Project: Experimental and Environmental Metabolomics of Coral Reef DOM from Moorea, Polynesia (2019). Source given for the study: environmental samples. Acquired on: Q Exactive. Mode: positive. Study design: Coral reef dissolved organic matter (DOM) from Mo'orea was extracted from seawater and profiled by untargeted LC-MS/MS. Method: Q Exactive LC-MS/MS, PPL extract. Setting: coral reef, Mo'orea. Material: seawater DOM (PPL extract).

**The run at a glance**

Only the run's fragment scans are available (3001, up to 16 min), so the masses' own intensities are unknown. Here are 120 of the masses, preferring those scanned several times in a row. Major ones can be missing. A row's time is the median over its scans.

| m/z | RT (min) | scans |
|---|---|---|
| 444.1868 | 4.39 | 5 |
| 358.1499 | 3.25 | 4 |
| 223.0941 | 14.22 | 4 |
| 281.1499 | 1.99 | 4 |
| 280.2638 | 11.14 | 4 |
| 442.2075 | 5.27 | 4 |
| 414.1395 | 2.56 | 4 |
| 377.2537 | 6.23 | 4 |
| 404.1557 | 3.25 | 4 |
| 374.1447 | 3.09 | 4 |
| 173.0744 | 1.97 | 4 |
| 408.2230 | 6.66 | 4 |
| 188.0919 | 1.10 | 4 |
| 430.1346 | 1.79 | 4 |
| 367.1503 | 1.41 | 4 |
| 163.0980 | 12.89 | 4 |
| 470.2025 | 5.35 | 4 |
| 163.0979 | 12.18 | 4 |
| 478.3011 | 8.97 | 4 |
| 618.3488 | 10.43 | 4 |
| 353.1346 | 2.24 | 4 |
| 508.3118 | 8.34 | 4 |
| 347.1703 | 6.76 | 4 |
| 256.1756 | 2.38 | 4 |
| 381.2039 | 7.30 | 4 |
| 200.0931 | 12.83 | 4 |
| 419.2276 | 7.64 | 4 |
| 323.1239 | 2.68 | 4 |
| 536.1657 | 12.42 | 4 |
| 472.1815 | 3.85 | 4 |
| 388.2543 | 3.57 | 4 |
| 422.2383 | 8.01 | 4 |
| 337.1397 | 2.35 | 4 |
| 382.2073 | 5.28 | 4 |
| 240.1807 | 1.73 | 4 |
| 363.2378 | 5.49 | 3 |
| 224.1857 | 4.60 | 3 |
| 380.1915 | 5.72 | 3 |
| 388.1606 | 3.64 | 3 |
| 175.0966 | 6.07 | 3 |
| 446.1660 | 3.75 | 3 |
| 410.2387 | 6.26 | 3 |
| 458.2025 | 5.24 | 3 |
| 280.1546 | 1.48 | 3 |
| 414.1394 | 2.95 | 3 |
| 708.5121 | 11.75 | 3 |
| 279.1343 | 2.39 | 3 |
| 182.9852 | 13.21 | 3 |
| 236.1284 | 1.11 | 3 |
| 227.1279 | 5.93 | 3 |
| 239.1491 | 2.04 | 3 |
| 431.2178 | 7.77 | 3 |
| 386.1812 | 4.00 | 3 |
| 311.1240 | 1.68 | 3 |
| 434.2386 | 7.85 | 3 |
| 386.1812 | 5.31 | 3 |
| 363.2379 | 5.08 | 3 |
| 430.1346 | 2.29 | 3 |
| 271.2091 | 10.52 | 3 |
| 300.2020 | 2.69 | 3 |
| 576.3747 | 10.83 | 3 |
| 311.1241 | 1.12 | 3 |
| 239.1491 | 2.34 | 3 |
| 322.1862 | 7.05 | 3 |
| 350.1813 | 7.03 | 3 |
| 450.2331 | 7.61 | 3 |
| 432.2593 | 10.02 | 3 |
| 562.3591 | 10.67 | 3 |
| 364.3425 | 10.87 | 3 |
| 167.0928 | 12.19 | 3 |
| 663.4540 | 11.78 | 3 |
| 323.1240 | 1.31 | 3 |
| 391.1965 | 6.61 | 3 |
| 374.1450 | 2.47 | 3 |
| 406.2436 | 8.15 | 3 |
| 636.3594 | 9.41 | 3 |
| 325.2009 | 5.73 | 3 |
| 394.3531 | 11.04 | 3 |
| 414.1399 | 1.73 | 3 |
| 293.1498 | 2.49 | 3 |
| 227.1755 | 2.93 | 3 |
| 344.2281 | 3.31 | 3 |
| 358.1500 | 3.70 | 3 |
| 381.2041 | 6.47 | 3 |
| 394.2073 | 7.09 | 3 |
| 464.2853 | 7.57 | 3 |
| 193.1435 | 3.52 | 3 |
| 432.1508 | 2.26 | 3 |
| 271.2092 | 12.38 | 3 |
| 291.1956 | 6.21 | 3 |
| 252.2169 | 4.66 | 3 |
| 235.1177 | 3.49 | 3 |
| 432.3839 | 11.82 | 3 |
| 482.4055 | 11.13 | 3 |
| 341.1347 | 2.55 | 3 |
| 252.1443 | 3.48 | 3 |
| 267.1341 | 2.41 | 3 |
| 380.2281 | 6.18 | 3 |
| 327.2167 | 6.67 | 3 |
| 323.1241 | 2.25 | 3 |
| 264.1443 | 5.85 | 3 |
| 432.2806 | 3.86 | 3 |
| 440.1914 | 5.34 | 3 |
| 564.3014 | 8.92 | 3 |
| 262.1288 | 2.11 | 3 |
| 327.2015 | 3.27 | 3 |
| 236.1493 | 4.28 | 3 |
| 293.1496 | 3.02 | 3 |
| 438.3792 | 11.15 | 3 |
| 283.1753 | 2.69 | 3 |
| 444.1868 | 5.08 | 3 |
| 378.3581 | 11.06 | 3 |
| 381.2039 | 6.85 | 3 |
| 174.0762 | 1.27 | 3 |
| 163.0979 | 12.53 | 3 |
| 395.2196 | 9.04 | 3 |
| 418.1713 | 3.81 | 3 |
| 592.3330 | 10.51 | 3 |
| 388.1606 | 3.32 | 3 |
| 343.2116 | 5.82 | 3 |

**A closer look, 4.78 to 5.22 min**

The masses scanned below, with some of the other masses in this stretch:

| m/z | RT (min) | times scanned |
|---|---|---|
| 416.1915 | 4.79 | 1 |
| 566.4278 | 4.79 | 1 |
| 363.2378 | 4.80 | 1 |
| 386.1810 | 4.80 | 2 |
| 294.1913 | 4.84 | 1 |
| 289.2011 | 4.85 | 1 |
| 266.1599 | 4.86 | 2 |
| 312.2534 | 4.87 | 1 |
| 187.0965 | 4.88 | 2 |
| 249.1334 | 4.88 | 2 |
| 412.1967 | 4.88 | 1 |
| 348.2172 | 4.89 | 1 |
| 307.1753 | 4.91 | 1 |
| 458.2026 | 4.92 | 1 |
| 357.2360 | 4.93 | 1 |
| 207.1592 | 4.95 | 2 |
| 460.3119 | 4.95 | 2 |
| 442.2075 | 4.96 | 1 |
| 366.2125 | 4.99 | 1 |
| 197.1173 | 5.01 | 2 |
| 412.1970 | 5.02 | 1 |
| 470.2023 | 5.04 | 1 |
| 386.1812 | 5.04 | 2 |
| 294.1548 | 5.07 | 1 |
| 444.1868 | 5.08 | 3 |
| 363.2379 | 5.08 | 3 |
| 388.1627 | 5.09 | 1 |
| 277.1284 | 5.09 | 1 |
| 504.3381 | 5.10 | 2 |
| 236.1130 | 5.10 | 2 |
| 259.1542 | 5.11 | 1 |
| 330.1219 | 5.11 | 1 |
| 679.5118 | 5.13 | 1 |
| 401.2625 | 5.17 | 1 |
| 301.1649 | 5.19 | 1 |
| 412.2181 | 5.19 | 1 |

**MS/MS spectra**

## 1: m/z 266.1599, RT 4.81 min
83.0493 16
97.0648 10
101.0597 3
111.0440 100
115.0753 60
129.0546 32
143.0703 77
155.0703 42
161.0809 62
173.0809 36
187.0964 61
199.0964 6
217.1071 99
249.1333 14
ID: Likely formula C11H20O6 ([M+NH4]+, ion C11H24NO6+).
Candidates for C11H20O6 [M+NH4]+, with the chance of each:
6-O-[2-(2-hydroxyethoxy)ethyl] 1-O-methyl hexanedioate, COC(=O)CCCCC(=O)OCCOCCO (in silico): 15%
O=C(O)CCCCCC(=O)OCCOCCO (in silico): 3%
not listed: 82%
Peak formulas, by exact mass:
83.0493 C5H7O+
97.0648 C6H9O+
111.0440 C6H7O2+
115.0753 C6H11O2+ loss of C5H13NO4
143.0703 C7H11O3+
155.0703 C8H11O3+
161.0809 C7H13O4+ loss of C4H11NO2
173.0809 C8H13O4+
187.0964 C9H15O4+
199.0964 C10H15O4+
217.1071 C10H17O5+
249.1333 C11H21O6+ loss of NH3

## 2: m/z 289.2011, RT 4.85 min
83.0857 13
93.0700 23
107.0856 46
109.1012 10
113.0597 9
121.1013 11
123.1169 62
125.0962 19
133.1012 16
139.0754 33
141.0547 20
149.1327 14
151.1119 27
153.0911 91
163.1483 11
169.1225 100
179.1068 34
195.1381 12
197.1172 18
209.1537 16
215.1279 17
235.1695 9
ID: Likely formula C15H28O5 ([M+H]+, ion C15H29O5+).
Peak formulas, by exact mass:
83.0857 C6H11+
93.0700 C7H9+
107.0856 C8H11+
109.1012 C8H13+ loss of C7H16O5
113.0597 C6H9O2+ loss of C9H20O3
121.1013 C9H13+
123.1169 C9H15+ loss of C6H14O5
125.0962 C8H13O+ loss of C7H16O4
133.1012 C10H13+
139.0754 C8H11O2+
141.0547 C7H9O3+
149.1327 C11H17+
151.1119 C10H15O+
153.0911 C9H13O2+
163.1483 C12H19+
169.1225 C10H17O2+ loss of C5H12O3
195.1381 C12H19O2+
209.1537 C13H21O2+
215.1279 C11H19O4+ loss of C4H10O
235.1695 C15H23O2+ loss of 3 H2O

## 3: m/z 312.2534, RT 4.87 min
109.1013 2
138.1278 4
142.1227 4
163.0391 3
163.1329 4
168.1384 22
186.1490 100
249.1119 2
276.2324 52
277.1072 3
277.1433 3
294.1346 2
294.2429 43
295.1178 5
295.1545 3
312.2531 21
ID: Likely formula C18H33NO3 ([M+H]+, ion C18H34NO3+).
Peak formulas, by exact mass:
138.1278 C9H16N+ loss of C9H18O3
142.1227 C8H16NO+ loss of C10H18O2
168.1384 C10H18NO+ loss of C8H16O2
186.1490 C10H20NO2+ loss of C8H14O
276.2324 C18H30NO+ loss of 2 H2O
294.2429 C18H32NO2+ loss of H2O
312.2531 precursor

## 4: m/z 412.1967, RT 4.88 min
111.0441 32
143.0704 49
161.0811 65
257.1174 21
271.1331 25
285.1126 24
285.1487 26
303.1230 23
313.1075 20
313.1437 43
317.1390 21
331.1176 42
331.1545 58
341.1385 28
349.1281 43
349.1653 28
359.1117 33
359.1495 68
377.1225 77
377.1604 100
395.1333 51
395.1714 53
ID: Likely formula C20H26O8 ([M+NH4]+, ion C20H30NO8+).
Peak formulas, by exact mass:
111.0441 C6H7O2+
143.0704 C7H11O3+
161.0811 C7H13O4+
271.1331 C17H19O3+
285.1126 C17H17O4+
285.1487 C18H21O3+
303.1230 C17H19O5+
313.1075 C18H17O5+
313.1437 C19H21O4+
317.1390 C18H21O5+
331.1176 C18H19O6+
331.1545 C19H23O5+
341.1385 C20H21O5+
349.1281 C18H21O7+
349.1653 C19H25O6+ loss of CH5NO2
359.1495 C20H23O6+ loss of 2 H2O + NH3
377.1604 C20H25O7+ loss of H2O + NH3
395.1714 C20H27O8+ loss of NH3

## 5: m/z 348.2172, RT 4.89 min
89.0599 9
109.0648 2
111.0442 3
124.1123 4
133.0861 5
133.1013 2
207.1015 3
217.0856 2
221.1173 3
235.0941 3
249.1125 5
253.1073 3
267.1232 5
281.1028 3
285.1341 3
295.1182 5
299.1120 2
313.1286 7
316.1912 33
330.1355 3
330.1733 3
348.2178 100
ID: Likely formula C20H29NO4 ([M+H]+, ion C20H30NO4+).
Peak formulas, by exact mass:
109.0648 C7H9O+
111.0442 C6H7O2+
124.1123 C8H14N+
133.1013 C10H13+
207.1015 C12H15O3+ loss of C8H15NO
217.0856 C13H13O3+ loss of C7H17NO
221.1173 C13H17O3+ loss of C7H13NO
249.1125 C14H17O4+ loss of C6H13N
316.1912 C19H26NO3+ loss of CH4O
348.2178 precursor

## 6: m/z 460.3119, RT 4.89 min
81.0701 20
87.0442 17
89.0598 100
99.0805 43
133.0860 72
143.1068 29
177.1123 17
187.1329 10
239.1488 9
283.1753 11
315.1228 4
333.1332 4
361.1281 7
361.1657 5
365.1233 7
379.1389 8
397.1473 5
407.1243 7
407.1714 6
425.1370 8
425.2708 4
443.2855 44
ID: Likely formula C20H42O10 ([M+NH4]+, ion C20H46NO10+).
Peak formulas, by exact mass:
81.0701 C6H9+
87.0442 C4H7O2+
89.0598 C4H9O2+
99.0805 C6H11O+
133.0860 C6H13O3+
143.1068 C8H15O2+
177.1123 C8H17O4+
187.1329 C10H19O3+
239.1488 C10H23O6+
283.1753 C12H27O7+ loss of C8H19NO3
443.2855 C20H43O10+ loss of NH3

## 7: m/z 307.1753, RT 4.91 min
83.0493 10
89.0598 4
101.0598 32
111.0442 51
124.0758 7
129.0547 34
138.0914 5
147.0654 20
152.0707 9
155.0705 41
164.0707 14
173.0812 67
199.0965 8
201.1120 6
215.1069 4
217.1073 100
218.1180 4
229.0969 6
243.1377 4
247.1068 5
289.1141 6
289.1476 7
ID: Likely formula C14H26O7 ([M+H]+, ion C14H27O7+). Likely class: Fatty Acyls.
Peak formulas, by exact mass:
83.0493 C5H7O+
101.0598 C5H9O2+
111.0442 C6H7O2+
155.0705 C8H11O3+
173.0812 C8H13O4+ loss of C6H14O3
201.1120 C10H17O4+ loss of C4H10O3
217.1073 C10H17O5+ loss of C4H10O2

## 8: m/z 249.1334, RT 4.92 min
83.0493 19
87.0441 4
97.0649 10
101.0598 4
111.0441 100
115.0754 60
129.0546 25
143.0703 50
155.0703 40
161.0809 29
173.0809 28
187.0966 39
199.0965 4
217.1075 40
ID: Appears at about the same time as scan 1, and the two masses fit one molecule, C11H20O6, as [M+NH4]+ there and [M+H]+ here. That would make the ion C11H21O6+.
Candidates for C11H20O6 [M+H]+, with the chance of each:
6-O-[2-(2-hydroxyethoxy)ethyl] 1-O-methyl hexanedioate, COC(=O)CCCCC(=O)OCCOCCO (in silico): 13%
O=C(O)CCCCCC(=O)OCCOCCO (in silico): 4%
not listed: 83%
Peak formulas, by exact mass:
83.0493 C5H7O+ loss of C6H14O5
87.0441 C4H7O2+ loss of C7H14O4
97.0649 C6H9O+ loss of C5H12O5
111.0441 C6H7O2+
115.0754 C6H11O2+ loss of C5H10O4
143.0703 C7H11O3+ loss of C4H10O3
155.0703 C8H11O3+
161.0809 C7H13O4+ loss of C4H8O2
173.0809 C8H13O4+ loss of C3H8O2
187.0966 C9H15O4+ loss of C2H6O2
199.0965 C10H15O4+
217.1075 C10H17O5+ loss of CH4O

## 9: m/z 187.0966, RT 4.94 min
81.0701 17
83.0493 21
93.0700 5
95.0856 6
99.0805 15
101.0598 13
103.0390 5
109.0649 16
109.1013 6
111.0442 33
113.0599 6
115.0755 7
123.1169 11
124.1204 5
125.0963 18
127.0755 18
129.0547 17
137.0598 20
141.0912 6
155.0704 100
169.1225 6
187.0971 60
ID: The ion is C9H15O4+.
Peak formulas, by exact mass:
81.0701 C6H9+ loss of C3H6O4
83.0493 C5H7O+ loss of C4H8O3
93.0700 C7H9+ loss of C2H6O4
95.0856 C7H11+ loss of C2H4O4
99.0805 C6H11O+ loss of C3H4O3
101.0598 C5H9O2+ loss of C4H6O2
103.0390 C4H7O3+ loss of C5H8O
109.0649 C7H9O+ loss of C2H6O3
109.1013 C8H13+ loss of CH2O4
111.0442 C6H7O2+ loss of C3H8O2
113.0599 C6H9O2+ loss of C3H6O2
115.0755 C6H11O2+ loss of C3H4O2
125.0963 C8H13O+ loss of CH2O3
127.0755 C7H11O2+ loss of C2H4O2
137.0598 C8H9O2+
141.0912 C8H13O2+ loss of CH2O2
155.0704 C8H11O3+ loss of CH4O
187.0971 precursor

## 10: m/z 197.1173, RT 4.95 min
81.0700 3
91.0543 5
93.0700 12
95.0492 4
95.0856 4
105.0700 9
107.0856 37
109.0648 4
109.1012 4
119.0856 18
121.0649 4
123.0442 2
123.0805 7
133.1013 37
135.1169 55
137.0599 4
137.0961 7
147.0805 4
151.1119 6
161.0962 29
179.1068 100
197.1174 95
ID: C11H16O3, seen as [M+H]+. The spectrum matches Loliolide, O1C(=O)C=C2C(C)(C)CC(O)CC12C (MSI level 2). Belongs to Organoheterocyclic compounds / Benzofurans.
Peak formulas, by exact mass:
81.0700 C6H9+ loss of C5H8O3
91.0543 C7H7+ loss of C4H10O3
93.0700 C7H9+ loss of C4H8O3
95.0492 C6H7O+ loss of C5H10O2
95.0856 C7H11+ loss of C4H6O3
105.0700 C8H9+ loss of C3H8O3
107.0856 C8H11+ loss of C3H6O3
109.0648 C7H9O+ loss of C4H8O2
109.1012 C8H13+ loss of C3H4O3
119.0856 C9H11+ loss of C2H6O3
121.0649 C8H9O+ loss of C3H8O2
123.0442 C7H7O2+ loss of C4H10O
123.0805 C8H11O+ loss of C3H6O2
133.1013 C10H13+ loss of CH2O2 + H2O
135.1169 C10H15+ loss of CH2O3
137.0599 C8H9O2+ loss of C3H8O
137.0961 C9H13O+ loss of C2H4O2
151.1119 C10H15O+ loss of CH2O2
161.0962 C11H13O+ loss of 2 H2O
179.1068 C11H15O2+ loss of H2O
197.1174 precursor

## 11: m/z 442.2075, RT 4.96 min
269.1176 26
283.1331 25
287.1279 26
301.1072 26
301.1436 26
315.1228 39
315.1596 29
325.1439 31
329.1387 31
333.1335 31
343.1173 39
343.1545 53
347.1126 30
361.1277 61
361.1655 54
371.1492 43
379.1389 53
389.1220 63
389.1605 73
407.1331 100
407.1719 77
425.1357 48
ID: Likely formula C21H28O9 ([M+NH4]+, ion C21H32NO9+).
Peak formulas, by exact mass:
283.1331 C18H19O3+
301.1436 C18H21O4+
315.1228 C18H19O5+
315.1596 C19H23O4+
325.1439 C20H21O4+
329.1387 C19H21O5+
333.1335 C18H21O6+
343.1173 C19H19O6+
343.1545 C20H23O5+
347.1126 C18H19O7+
361.1277 C19H21O7+
361.1655 C20H25O6+
371.1492 C21H23O6+
379.1389 C19H23O8+
389.1605 C21H25O7+ loss of 2 H2O + NH3

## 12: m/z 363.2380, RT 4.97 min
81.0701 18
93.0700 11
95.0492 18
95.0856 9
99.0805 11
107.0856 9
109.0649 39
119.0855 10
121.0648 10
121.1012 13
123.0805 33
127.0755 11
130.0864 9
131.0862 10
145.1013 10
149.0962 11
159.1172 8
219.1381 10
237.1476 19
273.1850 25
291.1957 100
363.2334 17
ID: Likely formula C18H34O7 ([M+H]+, ion C18H35O7+).
Peak formulas, by exact mass:
81.0701 C6H9+
93.0700 C7H9+
95.0492 C6H7O+
95.0856 C7H11+
99.0805 C6H11O+
107.0856 C8H11+
109.0649 C7H9O+
119.0855 C9H11+
121.0648 C8H9O+
121.1012 C9H13+
123.0805 C8H11O+
127.0755 C7H11O2+
131.0862 C10H11+
145.1013 C11H13+
149.0962 C10H13O+
159.1172 C12H15+
273.1850 C18H25O2+
291.1957 C18H27O3+

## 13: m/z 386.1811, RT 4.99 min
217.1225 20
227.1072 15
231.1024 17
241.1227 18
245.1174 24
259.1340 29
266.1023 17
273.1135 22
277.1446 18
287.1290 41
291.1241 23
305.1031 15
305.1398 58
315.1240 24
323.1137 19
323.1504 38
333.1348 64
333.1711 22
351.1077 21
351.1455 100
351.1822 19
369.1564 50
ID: Likely formula C18H24O8 ([M+NH4]+, ion C18H28NO8+).

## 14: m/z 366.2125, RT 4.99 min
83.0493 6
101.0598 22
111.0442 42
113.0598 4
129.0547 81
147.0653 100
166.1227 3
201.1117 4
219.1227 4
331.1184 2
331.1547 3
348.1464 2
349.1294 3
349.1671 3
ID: Likely formula C16H28O8 ([M+NH4]+, ion C16H32NO8+).
Peak formulas, by exact mass:
83.0493 C5H7O+
101.0598 C5H9O2+
111.0442 C6H7O2+
113.0598 C6H9O2+
219.1227 C10H19O5+ loss of C6H13NO3

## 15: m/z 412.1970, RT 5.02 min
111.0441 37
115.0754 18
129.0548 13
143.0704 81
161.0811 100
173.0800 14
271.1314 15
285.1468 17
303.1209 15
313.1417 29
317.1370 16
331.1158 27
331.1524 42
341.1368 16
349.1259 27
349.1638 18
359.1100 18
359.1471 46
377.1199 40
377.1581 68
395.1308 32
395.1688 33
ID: The ion is C20H30NO8+. A better scan would help confirm this.

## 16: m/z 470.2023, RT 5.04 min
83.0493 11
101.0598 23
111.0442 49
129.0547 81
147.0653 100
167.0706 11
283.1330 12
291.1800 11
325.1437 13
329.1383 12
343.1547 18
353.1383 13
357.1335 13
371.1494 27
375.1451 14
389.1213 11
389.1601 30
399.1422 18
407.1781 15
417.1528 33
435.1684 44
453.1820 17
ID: Likely formula C22H28O10 ([M+NH4]+, ion C22H32NO10+).
Peak formulas, by exact mass:
83.0493 C5H7O+
101.0598 C5H9O2+
111.0442 C6H7O2+
167.0706 C9H11O3+
291.1800 C14H27O6+ loss of C8H5NO4
325.1437 C20H21O4+
329.1383 C19H21O5+
343.1547 C20H23O5+
353.1383 C21H21O5+
357.1335 C20H21O6+
371.1494 C21H23O6+
375.1451 C20H23O7+
389.1601 C21H25O7+
407.1781 C17H29NO10+•

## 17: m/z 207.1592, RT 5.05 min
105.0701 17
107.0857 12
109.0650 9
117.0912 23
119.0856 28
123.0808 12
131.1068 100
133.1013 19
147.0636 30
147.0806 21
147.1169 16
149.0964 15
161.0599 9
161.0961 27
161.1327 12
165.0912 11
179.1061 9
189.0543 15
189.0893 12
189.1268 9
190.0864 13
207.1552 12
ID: Likely formula C10H22O4 ([M+H]+, ion C10H23O4+). Likely class: Organooxygen compounds.
Peak formulas, by exact mass:
105.0701 C8H9+
107.0857 C8H11+
109.0650 C7H9O+
117.0912 C6H13O2+ loss of C4H10O2
119.0856 C9H11+
123.0808 C8H11O+
131.1068 C7H15O2+ loss of C3H8O2

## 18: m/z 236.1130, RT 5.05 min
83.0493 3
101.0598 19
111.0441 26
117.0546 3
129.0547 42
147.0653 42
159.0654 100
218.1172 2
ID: Likely formula C9H14O6 ([M+NH4]+, ion C9H18NO6+).
Candidates for C9H14O6 [M+NH4]+, with the chance of each:
triacetin, CC(=O)OCC(COC(C)=O)OC(C)=O: 23%
1,1-diacetyloxypropan-2-yl acetate, CC(=O)OC(C)C(OC(C)=O)OC(C)=O: 9%
6-(acetyloxymethoxy)-6-oxohexanoic acid, CC(=O)OCOC(=O)CCCCC(=O)O: 9%
3,3-diacetyloxypropyl acetate, CC(=O)OCCC(OC(C)=O)OC(C)=O: 5%
not listed: 54%
Peak formulas, by exact mass:
101.0598 C5H9O2+ loss of C4H9NO4
111.0441 C6H7O2+
159.0654 C7H11O4+ loss of C2H7NO2

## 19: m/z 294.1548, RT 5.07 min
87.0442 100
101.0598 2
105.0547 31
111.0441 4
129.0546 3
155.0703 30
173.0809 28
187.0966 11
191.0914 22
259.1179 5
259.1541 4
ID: Tentatively 3R-[3R-(3R-Hydroxybutyryloxy)-butyryloxy)buteric acid, CC(O)CC(=O)OC(C)CC(=O)OC(C)CC(=O)O (C12H20O7, [M+NH4]+). Likely class: Carboxylic acids and derivatives.
Candidates for C12H20O7 [M+NH4]+, with the chance of each:
3R-[3R-(3R-Hydroxybutyryloxy)-butyryloxy)buteric acid, CC(O)CC(=O)OC(C)CC(=O)OC(C)CC(=O)O: 70%
not listed: 30%
Peak formulas, by exact mass:
87.0442 C4H7O2+
105.0547 C4H9O3+ loss of C8H15NO4
155.0703 C8H11O3+
173.0809 C8H13O4+ loss of C4H11NO3
187.0966 C9H15O4+ loss of C3H9NO3
191.0914 C8H15O5+ loss of C4H9NO2
259.1179 C12H19O6+ loss of H2O + NH3

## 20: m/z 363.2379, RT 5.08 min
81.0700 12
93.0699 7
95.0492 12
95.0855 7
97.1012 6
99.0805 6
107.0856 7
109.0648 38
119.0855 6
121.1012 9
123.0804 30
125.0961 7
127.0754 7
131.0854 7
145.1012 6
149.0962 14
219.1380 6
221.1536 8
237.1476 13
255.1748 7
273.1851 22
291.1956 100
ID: Likely formula C18H34O7 ([M+H]+, ion C18H35O7+).
Peak formulas, by exact mass:
81.0700 C6H9+
93.0699 C7H9+
95.0492 C6H7O+
95.0855 C7H11+
97.1012 C7H13+
99.0805 C6H11O+
107.0856 C8H11+
109.0648 C7H9O+
119.0855 C9H11+
121.1012 C9H13+
123.0804 C8H11O+
125.0961 C8H13O+
127.0754 C7H11O2+
131.0854 C10H11+
145.1012 C11H13+
149.0962 C10H13O+
273.1851 C18H25O2+
291.1956 C18H27O3+

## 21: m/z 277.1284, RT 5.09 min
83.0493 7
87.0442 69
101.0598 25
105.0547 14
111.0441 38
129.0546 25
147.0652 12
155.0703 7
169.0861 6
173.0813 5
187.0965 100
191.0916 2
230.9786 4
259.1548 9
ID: Elutes with scan 19, and the two masses fit one molecule, C12H20O7, as [M+NH4]+ there and [M+H]+ here. That would make the ion C12H21O7+.
Candidates for C12H20O7 [M+H]+, with the chance of each:
3R-[3R-(3R-Hydroxybutyryloxy)-butyryloxy)buteric acid, CC(O)CC(=O)OC(C)CC(=O)OC(C)CC(=O)O: 29%
not listed: 71%
Peak formulas, by exact mass:
83.0493 C5H7O+ loss of C7H14O6
87.0442 C4H7O2+ loss of C8H14O5
101.0598 C5H9O2+ loss of C7H12O5
105.0547 C4H9O3+ loss of C8H12O4
111.0441 C6H7O2+ loss of C6H14O5
155.0703 C8H11O3+ loss of C4H10O4
169.0861 C9H13O3+ loss of C3H8O4
173.0813 C8H13O4+ loss of C4H8O3
187.0965 C9H15O4+ loss of C3H6O3

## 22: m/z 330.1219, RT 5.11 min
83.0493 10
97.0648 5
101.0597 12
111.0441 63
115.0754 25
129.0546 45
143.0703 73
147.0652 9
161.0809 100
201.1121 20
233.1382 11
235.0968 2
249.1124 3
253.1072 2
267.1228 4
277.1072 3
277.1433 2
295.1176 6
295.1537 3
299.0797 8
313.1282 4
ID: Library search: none. Tentative formulas, best first: C11H24NO8S+ 0.22. Low-mass fragments fit 161.0809 C7H13O4+, 143.0703 C7H11O3+, 115.0754 C6H11O2+, 111.0441 C6H7O2+, 101.0597 C5H9O2+, 83.0493 C5H7O+.

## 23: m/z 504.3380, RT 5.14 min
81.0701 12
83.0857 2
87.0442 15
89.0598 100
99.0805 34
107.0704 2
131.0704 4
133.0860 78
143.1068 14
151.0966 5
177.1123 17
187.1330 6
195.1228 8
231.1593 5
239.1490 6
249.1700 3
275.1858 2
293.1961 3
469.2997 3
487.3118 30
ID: Likely formula C22H46O11 ([M+NH4]+, ion C22H50NO11+). Likely class: Organooxygen compounds.
Peak formulas, by exact mass:
81.0701 C6H9+
87.0442 C4H7O2+
89.0598 C4H9O2+
99.0805 C6H11O+
131.0704 C6H11O3+
133.0860 C6H13O3+
143.1068 C8H15O2+
151.0966 C6H15O4+
177.1123 C8H17O4+
187.1330 C10H19O3+
195.1228 C8H19O5+
231.1593 C12H23O4+
239.1490 C10H23O6+
487.3118 C22H47O11+ loss of NH3

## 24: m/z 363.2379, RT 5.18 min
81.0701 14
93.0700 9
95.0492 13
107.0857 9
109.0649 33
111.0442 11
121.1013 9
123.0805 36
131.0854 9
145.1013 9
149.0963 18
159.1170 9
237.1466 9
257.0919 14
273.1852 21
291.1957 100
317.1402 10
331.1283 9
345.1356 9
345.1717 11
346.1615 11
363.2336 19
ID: Likely formula C18H34O7 ([M+H]+, ion C18H35O7+).
Peak formulas, by exact mass:
81.0701 C6H9+
93.0700 C7H9+
95.0492 C6H7O+
107.0857 C8H11+
109.0649 C7H9O+
111.0442 C6H7O2+
121.1013 C9H13+
123.0805 C8H11O+
131.0854 C10H11+
145.1013 C11H13+
149.0963 C10H13O+
159.1170 C12H15+
273.1852 C18H25O2+
291.1957 C18H27O3+

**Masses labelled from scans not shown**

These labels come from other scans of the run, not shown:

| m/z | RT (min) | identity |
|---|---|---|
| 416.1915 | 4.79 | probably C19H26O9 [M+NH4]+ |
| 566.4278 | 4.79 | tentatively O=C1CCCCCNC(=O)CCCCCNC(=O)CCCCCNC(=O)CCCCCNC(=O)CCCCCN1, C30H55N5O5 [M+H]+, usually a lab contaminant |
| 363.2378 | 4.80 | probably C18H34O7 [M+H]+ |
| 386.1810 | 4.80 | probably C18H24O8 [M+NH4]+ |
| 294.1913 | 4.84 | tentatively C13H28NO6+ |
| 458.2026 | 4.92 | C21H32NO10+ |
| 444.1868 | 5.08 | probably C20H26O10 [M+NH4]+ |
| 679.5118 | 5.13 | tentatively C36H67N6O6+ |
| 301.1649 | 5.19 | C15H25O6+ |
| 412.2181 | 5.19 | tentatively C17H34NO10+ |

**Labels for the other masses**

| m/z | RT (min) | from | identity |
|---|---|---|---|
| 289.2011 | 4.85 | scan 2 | probably C15H28O5 [M+H]+ |
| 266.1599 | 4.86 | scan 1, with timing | probably [M+NH4]+ of the molecule that gives 249.1334 (C11H20O6) |
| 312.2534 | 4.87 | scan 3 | probably C18H33NO3 [M+H]+ |
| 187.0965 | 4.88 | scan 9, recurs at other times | C9H15O4+ (perhaps background, or a peak's tail) |
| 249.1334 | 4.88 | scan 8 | probably C11H20O6 [M+H]+ |
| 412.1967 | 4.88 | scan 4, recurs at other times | probably C20H26O8 [M+NH4]+ (perhaps background, or a peak's tail) |
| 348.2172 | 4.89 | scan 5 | probably C20H29NO4 [M+H]+ |
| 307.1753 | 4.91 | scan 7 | probably C14H26O7 [M+H]+ |
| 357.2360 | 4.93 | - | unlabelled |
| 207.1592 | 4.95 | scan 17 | probably C10H22O4 [M+H]+ |
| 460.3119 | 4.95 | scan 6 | probably C20H42O10 [M+NH4]+, in a PEG-type series, so probably a contaminant |
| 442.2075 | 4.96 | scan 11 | probably C21H28O9 [M+NH4]+ |
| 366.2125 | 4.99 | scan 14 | probably C16H28O8 [M+NH4]+ |
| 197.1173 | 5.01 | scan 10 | putatively Loliolide, C11H16O3 [M+H]+ |
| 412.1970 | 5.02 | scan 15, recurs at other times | probably C20H30NO8+ (perhaps background, or a peak's tail) |
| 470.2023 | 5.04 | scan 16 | probably C22H28O10 [M+NH4]+ |
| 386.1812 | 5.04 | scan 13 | probably C18H24O8 [M+NH4]+ |
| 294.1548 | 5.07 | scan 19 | tentatively 3R-[3R-(3R-Hydroxybutyryloxy)-butyryloxy)buteric acid, C12H20O7 [M+NH4]+ |
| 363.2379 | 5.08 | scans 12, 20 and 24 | probably C18H34O7 [M+H]+ |
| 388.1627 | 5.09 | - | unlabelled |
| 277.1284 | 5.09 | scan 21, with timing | probably [M+H]+ of the molecule that gives 294.1548 (C12H20O7) |
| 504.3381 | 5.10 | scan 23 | probably C22H46O11 [M+NH4]+, in a PEG-type series, so probably a contaminant |
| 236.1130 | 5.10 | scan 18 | probably C9H14O6 [M+NH4]+ |
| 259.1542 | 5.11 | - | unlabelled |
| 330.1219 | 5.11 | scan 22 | unlabelled |
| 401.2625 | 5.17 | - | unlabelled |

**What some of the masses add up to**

- At 4.88 min, 2 masses probably come from one molecule, C11H20O6: 249.1334 [M+H]+ and 266.1599 [M+NH4]+.
- At 5.07 min, 2 masses probably come from one molecule, tentatively 3R-[3R-(3R-Hydroxybutyryloxy)-butyryloxy)buteric acid (C12H20O7): 294.1548 [M+NH4]+ and 277.1284 [M+H]+.